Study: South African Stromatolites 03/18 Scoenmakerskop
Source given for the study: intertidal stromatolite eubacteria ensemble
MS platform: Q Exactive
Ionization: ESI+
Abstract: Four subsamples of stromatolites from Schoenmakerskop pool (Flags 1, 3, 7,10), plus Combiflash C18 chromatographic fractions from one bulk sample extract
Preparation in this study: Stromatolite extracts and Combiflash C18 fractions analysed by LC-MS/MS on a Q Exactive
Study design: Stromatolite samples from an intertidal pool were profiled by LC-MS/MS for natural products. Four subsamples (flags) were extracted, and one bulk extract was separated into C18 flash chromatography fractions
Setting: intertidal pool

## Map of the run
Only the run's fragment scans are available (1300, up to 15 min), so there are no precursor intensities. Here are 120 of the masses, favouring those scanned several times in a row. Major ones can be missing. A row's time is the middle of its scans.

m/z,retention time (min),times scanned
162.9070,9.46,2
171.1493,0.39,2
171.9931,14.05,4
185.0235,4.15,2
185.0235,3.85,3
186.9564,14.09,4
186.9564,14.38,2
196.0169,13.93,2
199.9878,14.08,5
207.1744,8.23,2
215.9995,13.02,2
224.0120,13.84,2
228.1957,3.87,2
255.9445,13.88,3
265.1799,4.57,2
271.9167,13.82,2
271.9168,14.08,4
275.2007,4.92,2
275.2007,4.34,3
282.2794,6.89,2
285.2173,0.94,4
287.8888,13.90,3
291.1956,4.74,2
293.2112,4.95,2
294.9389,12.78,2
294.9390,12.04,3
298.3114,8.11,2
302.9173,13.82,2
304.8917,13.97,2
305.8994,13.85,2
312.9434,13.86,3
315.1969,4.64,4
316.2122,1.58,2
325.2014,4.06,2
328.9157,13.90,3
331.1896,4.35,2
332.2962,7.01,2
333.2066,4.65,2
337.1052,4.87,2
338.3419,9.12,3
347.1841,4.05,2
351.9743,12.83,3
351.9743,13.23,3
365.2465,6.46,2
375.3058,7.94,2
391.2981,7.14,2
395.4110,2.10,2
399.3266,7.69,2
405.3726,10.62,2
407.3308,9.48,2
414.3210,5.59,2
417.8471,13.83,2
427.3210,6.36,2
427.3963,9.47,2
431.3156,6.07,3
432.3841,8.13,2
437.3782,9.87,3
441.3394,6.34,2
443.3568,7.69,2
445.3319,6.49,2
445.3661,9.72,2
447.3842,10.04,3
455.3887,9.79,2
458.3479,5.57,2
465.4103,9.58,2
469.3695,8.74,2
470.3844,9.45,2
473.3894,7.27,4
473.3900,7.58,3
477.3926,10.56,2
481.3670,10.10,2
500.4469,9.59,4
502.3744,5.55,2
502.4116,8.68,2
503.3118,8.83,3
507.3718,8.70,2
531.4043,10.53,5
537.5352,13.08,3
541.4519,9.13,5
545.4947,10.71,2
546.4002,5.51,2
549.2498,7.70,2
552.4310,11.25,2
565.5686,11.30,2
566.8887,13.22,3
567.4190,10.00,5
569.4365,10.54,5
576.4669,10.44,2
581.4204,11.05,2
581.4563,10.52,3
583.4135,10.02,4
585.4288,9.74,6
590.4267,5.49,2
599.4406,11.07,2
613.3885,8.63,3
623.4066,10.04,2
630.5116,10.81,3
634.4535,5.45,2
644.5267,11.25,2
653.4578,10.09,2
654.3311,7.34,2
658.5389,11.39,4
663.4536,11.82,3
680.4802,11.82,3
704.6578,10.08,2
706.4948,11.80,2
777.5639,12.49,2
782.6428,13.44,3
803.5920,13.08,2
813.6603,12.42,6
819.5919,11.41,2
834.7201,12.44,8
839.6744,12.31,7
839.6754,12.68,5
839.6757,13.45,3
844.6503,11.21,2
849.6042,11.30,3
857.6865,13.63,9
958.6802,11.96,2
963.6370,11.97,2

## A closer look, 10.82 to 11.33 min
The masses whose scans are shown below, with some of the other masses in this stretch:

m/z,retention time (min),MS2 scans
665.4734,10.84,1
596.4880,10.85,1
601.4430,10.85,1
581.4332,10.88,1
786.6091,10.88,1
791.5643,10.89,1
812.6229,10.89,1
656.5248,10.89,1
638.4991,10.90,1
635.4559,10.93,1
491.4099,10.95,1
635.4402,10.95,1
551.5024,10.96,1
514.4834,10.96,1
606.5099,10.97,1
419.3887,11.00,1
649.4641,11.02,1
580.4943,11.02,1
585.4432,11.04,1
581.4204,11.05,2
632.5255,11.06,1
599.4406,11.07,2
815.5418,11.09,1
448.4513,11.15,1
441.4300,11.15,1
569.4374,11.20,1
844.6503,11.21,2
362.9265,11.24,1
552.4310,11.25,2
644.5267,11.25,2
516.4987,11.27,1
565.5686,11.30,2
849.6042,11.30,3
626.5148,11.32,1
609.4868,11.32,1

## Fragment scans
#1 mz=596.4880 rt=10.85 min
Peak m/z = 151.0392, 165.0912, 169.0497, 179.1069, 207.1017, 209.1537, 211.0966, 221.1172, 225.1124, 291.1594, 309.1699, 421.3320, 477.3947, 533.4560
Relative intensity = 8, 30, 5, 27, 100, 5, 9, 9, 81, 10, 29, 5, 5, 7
C35H66NO6+; most likely C35H62O6 as [M+NH4]+. No structure assigned. Confidence 0.98.
Annotated peaks:
  533.4560 C34H61O4+ (loss of CH5NO2)
  477.3947 C30H53O4+ (loss of C5H13NO2)
  421.3320 C26H45O4+ (loss of C9H21NO2)
  309.1699 C17H25O5+
  291.1594 C17H23O4+
  225.1124 C12H17O4+
  221.1172 C13H17O3+
  211.0966 C11H15O4+
  209.1537 C13H21O2+
  207.1017 C12H15O3+
  179.1069 C11H15O2+
  169.0497 C8H9O4+
  165.0912 C10H13O2+
  151.0392 C8H7O3+

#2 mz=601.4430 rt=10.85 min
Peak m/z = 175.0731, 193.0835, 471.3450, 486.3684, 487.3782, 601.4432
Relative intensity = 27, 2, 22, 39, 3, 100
Elutes with scan 1, and the two masses fit one molecule, C35H62O6, as [M+NH4]+ there and [M+Na]+ here. So this ion is probably C35H62NaO6+.
Annotated peaks:
  601.4432 C35H62NaO6+ precursor
  486.3684 C29H51NaO4+•
  471.3450 C28H48NaO4+ (loss of C7H14O2)
  193.0835 C9H14NaO3+
  175.0731 C9H12NaO2+

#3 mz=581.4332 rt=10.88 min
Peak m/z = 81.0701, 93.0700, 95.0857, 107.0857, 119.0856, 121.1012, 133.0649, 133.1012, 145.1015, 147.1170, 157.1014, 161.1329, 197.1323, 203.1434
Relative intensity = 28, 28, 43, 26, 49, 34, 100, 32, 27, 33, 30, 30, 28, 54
Tentatively COC(C)(C)CC=CC(C)=CC=CC(C)=CC=CC(C)=CC=CC=C(C)C=CC=C(C)C=CC1=C(C)C(=O)CCC1(C)C or a related isomer (C41H56O2, [M+H]+). Confidence 0.51.
Annotated peaks:
  203.1434 C14H19O+
  197.1323 C15H17+
  161.1329 C12H17+
  157.1014 C12H13+
  147.1170 C11H15+
  145.1015 C11H13+
  133.1012 C10H13+
  133.0649 C9H9O+
  121.1012 C9H13+
  119.0856 C9H11+
  107.0857 C8H11+
  95.0857 C7H11+
  93.0700 C7H9+
  81.0701 C6H9+
Chance of each structure for C41H56O2 [M+H]+:
  COC(C)(C)CC=CC(C)=CC=CC(C)=CC=CC(C)=CC=CC=C(C)C=CC=C(C)C=CC1=C(C)C(=O)CCC1(C)C 0.35
  other 0.65

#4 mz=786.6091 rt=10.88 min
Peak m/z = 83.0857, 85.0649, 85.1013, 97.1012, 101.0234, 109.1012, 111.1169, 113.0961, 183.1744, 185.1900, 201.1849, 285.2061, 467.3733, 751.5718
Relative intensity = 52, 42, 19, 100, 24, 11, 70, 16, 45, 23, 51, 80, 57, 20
Neutral losses: H2O + NH3 to 751.5718. Fragments with one fitting formula: 111.1169 C8H15+, 109.1012 C8H13+, 101.0234 C4H5O3+, 97.1012 C7H13+, 85.1013 C6H13+, 85.0649 C5H9O+, 83.0857 C6H11+. No confident formula. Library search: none.

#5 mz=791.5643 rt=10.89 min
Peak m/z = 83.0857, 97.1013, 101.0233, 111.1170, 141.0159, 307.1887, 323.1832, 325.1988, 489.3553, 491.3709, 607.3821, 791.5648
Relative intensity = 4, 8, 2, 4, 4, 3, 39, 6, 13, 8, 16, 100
Fragments with one fitting formula: 111.1170 C8H15+, 101.0233 C4H5O3+, 97.1013 C7H13+, 83.0857 C6H11+. No confident formula. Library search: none.

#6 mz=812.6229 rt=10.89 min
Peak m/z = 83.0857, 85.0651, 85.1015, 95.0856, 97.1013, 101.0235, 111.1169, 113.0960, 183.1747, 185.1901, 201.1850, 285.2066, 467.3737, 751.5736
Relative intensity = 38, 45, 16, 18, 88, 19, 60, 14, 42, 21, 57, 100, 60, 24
Fragments with one fitting formula: 111.1169 C8H15+, 101.0235 C4H5O3+, 97.1013 C7H13+, 95.0856 C7H11+, 85.1015 C6H13+, 85.0651 C5H9O+, 83.0857 C6H11+. No confident formula. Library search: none.

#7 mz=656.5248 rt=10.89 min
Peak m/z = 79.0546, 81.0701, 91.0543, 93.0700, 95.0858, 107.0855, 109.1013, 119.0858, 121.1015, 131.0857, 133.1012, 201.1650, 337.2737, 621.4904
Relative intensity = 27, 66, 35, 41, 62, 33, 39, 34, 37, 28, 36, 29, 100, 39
[M+NH4]+ of DG 18:2_20:5, C41H66O5 (rule-based lipid annotation).
Annotated peaks:
  621.4904 C41H65O4+ (loss of H2O + NH3)
  337.2737 C21H37O3+
  201.1650 C15H21+
  133.1012 C10H13+
  131.0857 C10H11+
  121.1015 C9H13+
  119.0858 C9H11+
  109.1013 C8H13+
  107.0855 C8H11+
  95.0858 C7H11+
  93.0700 C7H9+
  91.0543 C7H7+
  81.0701 C6H9+
  79.0546 C6H7+

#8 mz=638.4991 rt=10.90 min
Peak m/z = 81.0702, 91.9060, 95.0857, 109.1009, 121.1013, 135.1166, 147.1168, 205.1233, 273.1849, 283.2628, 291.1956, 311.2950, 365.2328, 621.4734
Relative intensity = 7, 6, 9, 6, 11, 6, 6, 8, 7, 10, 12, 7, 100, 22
C37H68NO7+; most likely C37H64O7 as [M+NH4]+. No structure assigned. Confidence 0.83.
Annotated peaks:
  621.4734 C37H65O7+ (loss of NH3)
  365.2328 C21H33O5+
  311.2950 C20H39O2+
  291.1956 C18H27O3+
  283.2628 C18H35O2+
  273.1849 C18H25O2+
  205.1233 C13H17O2+
  147.1168 C11H15+
  135.1166 C10H15+
  121.1013 C9H13+
  109.1009 C8H13+
  95.0857 C7H11+
  81.0702 C6H9+

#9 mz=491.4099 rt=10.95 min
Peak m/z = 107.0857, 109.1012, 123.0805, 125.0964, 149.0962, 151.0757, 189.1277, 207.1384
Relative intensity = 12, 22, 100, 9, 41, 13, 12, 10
Best ion formula, uncertain: C31H55O4+. Confidence 0.67.
Annotated peaks:
  207.1384 C13H19O2+
  189.1277 C13H17O+
  151.0757 C9H11O2+
  149.0962 C10H13O+
  125.0964 C8H13O+
  123.0805 C8H11O+
  109.1012 C8H13+
  107.0857 C8H11+

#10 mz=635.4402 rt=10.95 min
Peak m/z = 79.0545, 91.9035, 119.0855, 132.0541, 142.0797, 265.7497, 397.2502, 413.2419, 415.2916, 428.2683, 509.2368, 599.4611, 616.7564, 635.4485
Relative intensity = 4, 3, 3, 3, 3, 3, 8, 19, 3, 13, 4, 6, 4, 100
Fragments with one fitting formula: 119.0855 C9H11+, 79.0545 C6H7+. No confident formula. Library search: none.

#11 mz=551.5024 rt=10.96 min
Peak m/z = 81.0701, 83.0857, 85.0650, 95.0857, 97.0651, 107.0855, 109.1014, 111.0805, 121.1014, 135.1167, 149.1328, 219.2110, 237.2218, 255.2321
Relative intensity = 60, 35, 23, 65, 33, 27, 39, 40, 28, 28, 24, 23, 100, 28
Best ion formula, uncertain: C35H67O4+. Confidence 0.53.
Annotated peaks:
  255.2321 C16H31O2+
  237.2218 C16H29O+
  219.2110 C16H27+
  149.1328 C11H17+
  135.1167 C10H15+
  121.1014 C9H13+
  111.0805 C7H11O+
  109.1014 C8H13+
  107.0855 C8H11+
  97.0651 C6H9O+
  95.0857 C7H11+
  85.0650 C5H9O+
  83.0857 C6H11+
  81.0701 C6H9+

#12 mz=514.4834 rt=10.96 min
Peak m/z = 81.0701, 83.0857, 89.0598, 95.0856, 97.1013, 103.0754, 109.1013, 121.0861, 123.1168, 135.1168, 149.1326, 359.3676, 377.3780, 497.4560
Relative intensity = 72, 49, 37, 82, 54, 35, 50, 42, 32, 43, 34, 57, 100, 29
Best ion formula, uncertain: C31H64NO4+. Confidence 0.81.
Annotated peaks:
  497.4560 C31H61O4+ (loss of NH3)
  149.1326 C11H17+
  135.1168 C10H15+
  123.1168 C9H15+
  121.0861 C5H13O3+
  109.1013 C8H13+
  103.0754 C5H11O2+
  97.1013 C7H13+
  95.0856 C7H11+
  83.0857 C6H11+
  81.0701 C6H9+

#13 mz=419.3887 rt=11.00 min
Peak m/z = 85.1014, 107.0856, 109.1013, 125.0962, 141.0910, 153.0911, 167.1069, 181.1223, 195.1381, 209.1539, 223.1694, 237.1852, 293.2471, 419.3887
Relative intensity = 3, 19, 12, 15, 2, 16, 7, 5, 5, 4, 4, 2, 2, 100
Best ion formula, uncertain: C28H51O2+. Confidence 0.53.
Annotated peaks:
  419.3887 C28H51O2+ precursor
  293.2471 C19H33O2+ (loss of C9H18)
  237.1852 C15H25O2+ (loss of C13H26)
  223.1694 C14H23O2+ (loss of C14H28)
  209.1539 C13H21O2+
  195.1381 C12H19O2+
  181.1223 C11H17O2+
  167.1069 C10H15O2+
  153.0911 C9H13O2+
  141.0910 C8H13O2+
  125.0962 C8H13O+
  109.1013 C8H13+
  107.0856 C8H11+
  85.1014 C6H13+

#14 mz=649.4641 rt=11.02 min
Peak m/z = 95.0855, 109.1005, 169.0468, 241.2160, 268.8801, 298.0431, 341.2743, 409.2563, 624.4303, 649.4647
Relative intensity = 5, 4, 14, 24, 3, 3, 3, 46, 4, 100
Fragments with one fitting formula: 109.1005 C8H13+, 95.0855 C7H11+. Formula candidates: C36H66NaO8+, score 0.11. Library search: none.

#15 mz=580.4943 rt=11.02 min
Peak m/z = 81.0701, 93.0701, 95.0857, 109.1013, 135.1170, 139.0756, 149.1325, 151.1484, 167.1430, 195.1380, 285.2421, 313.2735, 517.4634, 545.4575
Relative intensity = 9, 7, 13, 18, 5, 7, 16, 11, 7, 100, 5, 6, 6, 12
C35H66NO5+; most likely C35H62O5 as [M+NH4]+. No structure assigned. Confidence 0.74.
Annotated peaks:
  545.4575 C35H61O4+ (loss of H2O + NH3)
  517.4634 C34H61O3+ (loss of CH5NO2)
  313.2735 C19H37O3+
  285.2421 C17H33O3+
  195.1380 C12H19O2+
  167.1430 C11H19O+
  151.1484 C11H19+
  149.1325 C11H17+
  139.0756 C8H11O2+
  135.1170 C10H15+
  109.1013 C8H13+
  95.0857 C7H11+
  93.0701 C7H9+
  81.0701 C6H9+

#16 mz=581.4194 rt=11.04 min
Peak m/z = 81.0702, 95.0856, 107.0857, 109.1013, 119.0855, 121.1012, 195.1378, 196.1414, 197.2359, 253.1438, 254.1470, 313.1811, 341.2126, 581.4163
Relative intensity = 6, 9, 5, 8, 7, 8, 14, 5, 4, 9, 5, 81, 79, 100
Fragments with one fitting formula: 121.1012 C9H13+, 119.0855 C9H11+, 109.1013 C8H13+, 107.0857 C8H11+, 95.0856 C7H11+, 81.0702 C6H9+. Formula candidates: C37H57O5+, score 0.47. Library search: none.

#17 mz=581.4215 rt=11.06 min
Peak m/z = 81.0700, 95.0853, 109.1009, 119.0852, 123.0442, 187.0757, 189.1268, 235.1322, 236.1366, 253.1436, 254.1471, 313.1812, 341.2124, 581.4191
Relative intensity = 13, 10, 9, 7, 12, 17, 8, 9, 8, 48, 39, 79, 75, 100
Fragments with one fitting formula: 123.0442 C7H7O2+, 119.0852 C9H11+, 109.1009 C8H13+, 95.0853 C7H11+, 81.0700 C6H9+. No confident formula. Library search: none.

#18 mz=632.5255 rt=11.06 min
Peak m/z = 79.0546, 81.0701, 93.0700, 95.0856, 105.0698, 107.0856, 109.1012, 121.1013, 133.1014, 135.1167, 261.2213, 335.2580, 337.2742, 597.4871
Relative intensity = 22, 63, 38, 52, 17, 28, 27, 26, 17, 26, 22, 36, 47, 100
The fragments point to diacylglycerol: DG 18:2_18:3, C39H66O5, [M+NH4]+.
Annotated peaks:
  597.4871 C39H65O4+ (loss of H2O + NH3)
  337.2742 C21H37O3+
  335.2580 C21H35O3+
  261.2213 C18H29O+
  135.1167 C10H15+
  133.1014 C10H13+
  121.1013 C9H13+
  109.1012 C8H13+
  107.0856 C8H11+
  105.0698 C8H9+
  95.0856 C7H11+
  93.0700 C7H9+
  81.0701 C6H9+
  79.0546 C6H7+

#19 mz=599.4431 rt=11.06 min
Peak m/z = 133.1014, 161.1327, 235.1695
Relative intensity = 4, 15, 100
Best ion formula, uncertain: C41H59O3+. This ion alone may not settle the call. Confidence 0.60.
Annotated peaks:
  235.1695 C15H23O2+
  161.1327 C12H17+
  133.1014 C10H13+

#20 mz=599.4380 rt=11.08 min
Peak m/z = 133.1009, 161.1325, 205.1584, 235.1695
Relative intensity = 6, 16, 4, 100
Formula candidates: C30H63O11+, score 0.79. Top candidate: [M+H]+ of C30H62O11. Assuming C30H63O11+: assigned ions: 235.1695 C15H23O2+, 205.1584 C14H21O+, 161.1325 C12H17+, 133.1009 C10H13+. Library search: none.

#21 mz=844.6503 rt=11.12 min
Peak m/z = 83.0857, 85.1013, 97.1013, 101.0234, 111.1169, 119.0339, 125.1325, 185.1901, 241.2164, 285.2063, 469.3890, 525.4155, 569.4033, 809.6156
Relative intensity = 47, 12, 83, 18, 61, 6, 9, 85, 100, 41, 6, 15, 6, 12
Neutral losses: H2O + NH3 to 809.6156. Fragments with one fitting formula: 125.1325 C9H17+, 111.1169 C8H15+, 101.0234 C4H5O3+, 97.1013 C7H13+, 85.1013 C6H13+, 83.0857 C6H11+. No confident formula. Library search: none.

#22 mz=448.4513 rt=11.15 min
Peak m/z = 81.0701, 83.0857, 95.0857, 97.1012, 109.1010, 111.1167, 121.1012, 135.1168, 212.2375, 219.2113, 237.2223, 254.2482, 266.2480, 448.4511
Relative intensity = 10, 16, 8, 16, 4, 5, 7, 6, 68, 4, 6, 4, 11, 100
Best ion formula, uncertain: C30H58NO+. Confidence 0.57.
Annotated peaks:
  448.4511 C30H58NO+ precursor
  266.2480 C17H32NO+ (loss of C13H26)
  254.2482 C16H32NO+ (loss of C14H26)
  237.2223 C16H29O+
  219.2113 C16H27+
  212.2375 C14H30N+
  135.1168 C10H15+
  121.1012 C9H13+
  111.1167 C8H15+
  109.1010 C8H13+
  97.1012 C7H13+
  95.0857 C7H11+
  83.0857 C6H11+
  81.0701 C6H9+

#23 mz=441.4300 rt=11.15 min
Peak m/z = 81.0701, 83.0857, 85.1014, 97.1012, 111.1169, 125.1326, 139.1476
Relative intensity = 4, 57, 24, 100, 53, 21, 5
The ion is C28H57O3+. Confidence 0.97.
Annotated peaks:
  139.1476 C10H19+
  125.1326 C9H17+
  111.1169 C8H15+
  97.1012 C7H13+
  85.1014 C6H13+
  83.0857 C6H11+
  81.0701 C6H9+

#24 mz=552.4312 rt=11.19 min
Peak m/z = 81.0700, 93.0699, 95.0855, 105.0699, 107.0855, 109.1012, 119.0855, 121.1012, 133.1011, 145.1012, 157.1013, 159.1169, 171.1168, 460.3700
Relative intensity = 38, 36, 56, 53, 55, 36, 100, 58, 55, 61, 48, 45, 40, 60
Fragments with one fitting formula: 171.1168 C13H15+, 159.1169 C12H15+, 157.1013 C12H13+, 145.1012 C11H13+, 133.1011 C10H13+, 121.1012 C9H13+, 119.0855 C9H11+, 109.1012 C8H13+, 107.0855 C8H11+, 105.0699 C8H9+, 95.0855 C7H11+, 93.0699 C7H9+, 81.0700 C6H9+. Formula candidates: C38H54N3+, score 0.08. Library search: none.

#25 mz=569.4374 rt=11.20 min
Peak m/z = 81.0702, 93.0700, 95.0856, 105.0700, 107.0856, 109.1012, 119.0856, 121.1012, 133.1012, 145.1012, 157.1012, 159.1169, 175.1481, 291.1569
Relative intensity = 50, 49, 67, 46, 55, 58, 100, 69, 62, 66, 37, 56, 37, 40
[M+H]+ of C40H56O2. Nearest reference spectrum Zeaxanthin, C(C=CC=C(C)C=CC=C(C)C=CC1=C(C)CC(O)CC1(C)C)=C(C)C=CC=C(C)C=CC1=C(C)CC(O)CC1(C)C; the fit is partial, so an isomer is as likely.
Annotated peaks:
  175.1481 C13H19+
  159.1169 C12H15+
  157.1012 C12H13+
  145.1012 C11H13+
  133.1012 C10H13+
  121.1012 C9H13+
  119.0856 C9H11+
  109.1012 C8H13+
  107.0856 C8H11+
  105.0700 C8H9+
  95.0856 C7H11+
  93.0700 C7H9+

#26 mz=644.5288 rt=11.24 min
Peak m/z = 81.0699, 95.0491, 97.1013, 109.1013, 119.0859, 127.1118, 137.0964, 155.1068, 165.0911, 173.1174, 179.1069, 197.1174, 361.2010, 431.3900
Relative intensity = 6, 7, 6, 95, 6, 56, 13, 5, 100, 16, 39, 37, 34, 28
Fragments with one fitting formula: 137.0964 C9H13O+, 127.1118 C8H15O+, 119.0859 C9H11+, 109.1013 C8H13+, 97.1013 C7H13+, 81.0699 C6H9+. Formula candidates: C37H74NO5S+, score 0.10. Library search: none.

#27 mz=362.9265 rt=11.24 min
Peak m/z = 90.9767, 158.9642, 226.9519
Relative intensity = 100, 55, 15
Likely salt cluster ion. Confidence 0.94.

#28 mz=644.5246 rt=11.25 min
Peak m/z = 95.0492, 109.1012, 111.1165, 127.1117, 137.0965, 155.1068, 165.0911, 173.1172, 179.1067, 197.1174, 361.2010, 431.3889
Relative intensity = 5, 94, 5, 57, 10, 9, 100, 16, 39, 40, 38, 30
Best ion formula, uncertain: C40H70NO5+. This ion alone may not settle the call. Confidence 0.67.
Annotated peaks:
  431.3889 C29H51O2+
  361.2010 C21H29O5+
  197.1174 C11H17O3+
  179.1067 C11H15O2+
  173.1172 C9H17O3+
  165.0911 C10H13O2+
  155.1068 C9H15O2+
  137.0965 C9H13O+
  127.1117 C8H15O+
  111.1165 C8H15+
  109.1012 C8H13+
  95.0492 C6H7O+

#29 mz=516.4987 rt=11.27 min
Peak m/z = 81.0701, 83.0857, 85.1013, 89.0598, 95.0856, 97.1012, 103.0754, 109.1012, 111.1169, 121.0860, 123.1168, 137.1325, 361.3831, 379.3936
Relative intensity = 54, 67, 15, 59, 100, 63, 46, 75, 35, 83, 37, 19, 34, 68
C31H66NO4+; most likely C31H62O4 as [M+NH4]+. No structure assigned. Confidence 0.96.
Annotated peaks:
  137.1325 C10H17+
  123.1168 C9H15+
  121.0860 C5H13O3+
  111.1169 C8H15+
  109.1012 C8H13+
  103.0754 C5H11O2+
  97.1012 C7H13+
  95.0856 C7H11+
  85.1013 C6H13+
  83.0857 C6H11+
  81.0701 C6H9+

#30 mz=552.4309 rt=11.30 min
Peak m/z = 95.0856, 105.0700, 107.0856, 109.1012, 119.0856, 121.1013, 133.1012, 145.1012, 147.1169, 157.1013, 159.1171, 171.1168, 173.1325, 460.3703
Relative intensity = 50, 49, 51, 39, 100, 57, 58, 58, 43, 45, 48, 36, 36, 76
Fragments with one fitting formula: 173.1325 C13H17+, 171.1168 C13H15+, 159.1171 C12H15+, 157.1013 C12H13+, 147.1169 C11H15+, 145.1012 C11H13+, 133.1012 C10H13+, 121.1013 C9H13+, 119.0856 C9H11+, 109.1012 C8H13+, 107.0856 C8H11+, 105.0700 C8H9+, 95.0856 C7H11+. No confident formula. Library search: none.

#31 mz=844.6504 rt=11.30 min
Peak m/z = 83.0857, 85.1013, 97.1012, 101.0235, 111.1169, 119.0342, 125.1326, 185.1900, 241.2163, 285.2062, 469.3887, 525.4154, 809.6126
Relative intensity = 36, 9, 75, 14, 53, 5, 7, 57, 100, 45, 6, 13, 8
Fragments with one fitting formula: 125.1326 C9H17+, 111.1169 C8H15+, 101.0235 C4H5O3+, 97.1012 C7H13+, 85.1013 C6H13+, 83.0857 C6H11+. No confident formula. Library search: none.

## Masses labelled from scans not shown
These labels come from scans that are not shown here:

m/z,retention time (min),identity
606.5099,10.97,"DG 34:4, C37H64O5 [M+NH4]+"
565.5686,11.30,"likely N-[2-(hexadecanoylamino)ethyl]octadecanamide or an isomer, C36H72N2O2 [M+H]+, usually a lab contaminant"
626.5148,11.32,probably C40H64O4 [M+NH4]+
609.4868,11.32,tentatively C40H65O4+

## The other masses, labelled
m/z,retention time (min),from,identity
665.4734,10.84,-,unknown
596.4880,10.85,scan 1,probably C35H62O6 [M+NH4]+
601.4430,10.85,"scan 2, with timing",probably [M+Na]+ of the molecule that gives 596.4880 (C35H62O6)
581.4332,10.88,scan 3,"tentatively COC(C)(C)CC=CC(C)=CC=CC(C)=CC=CC(C)=CC=CC=C(C)C=CC=C(C)C=CC1=C(C)C(=O)CCC1(C)C or an isomer, C41H56O2 [M+H]+"
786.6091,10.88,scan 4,unknown
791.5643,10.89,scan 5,unknown
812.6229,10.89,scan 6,unknown
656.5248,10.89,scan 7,"DG 18:2_20:5, C41H66O5 [M+NH4]+"
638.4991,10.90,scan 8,probably C37H64O7 [M+NH4]+
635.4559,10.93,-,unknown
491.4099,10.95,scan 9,tentatively C31H55O4+
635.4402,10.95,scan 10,unknown
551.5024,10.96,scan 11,tentatively C35H67O4+
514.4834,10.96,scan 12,tentatively C31H64NO4+
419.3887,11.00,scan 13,tentatively C28H51O2+
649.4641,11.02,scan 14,unknown
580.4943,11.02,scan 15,probably C35H62O5 [M+NH4]+
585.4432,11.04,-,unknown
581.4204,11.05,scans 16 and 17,unknown
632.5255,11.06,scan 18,"DG 18:2_18:3, C39H66O5 [M+NH4]+"
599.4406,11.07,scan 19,tentatively C41H59O3+
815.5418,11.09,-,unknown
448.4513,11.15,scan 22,tentatively C30H58NO+
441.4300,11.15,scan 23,C28H57O3+
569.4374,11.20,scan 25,"tentatively Zeaxanthin or an isomer, C40H56O2 [M+H]+"
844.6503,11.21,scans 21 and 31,unknown
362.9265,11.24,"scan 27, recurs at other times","probably a salt cluster ion (perhaps background, or a peak's tail)"
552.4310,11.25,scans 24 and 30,unknown
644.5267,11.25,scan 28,tentatively C40H70NO5+
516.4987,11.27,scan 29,probably C31H62O4 [M+NH4]+
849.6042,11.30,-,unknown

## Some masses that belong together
- At 10.85 min, 2 masses probably come from one molecule, C35H62O6: 596.4880 [M+NH4]+ and 601.4430 [M+Na]+.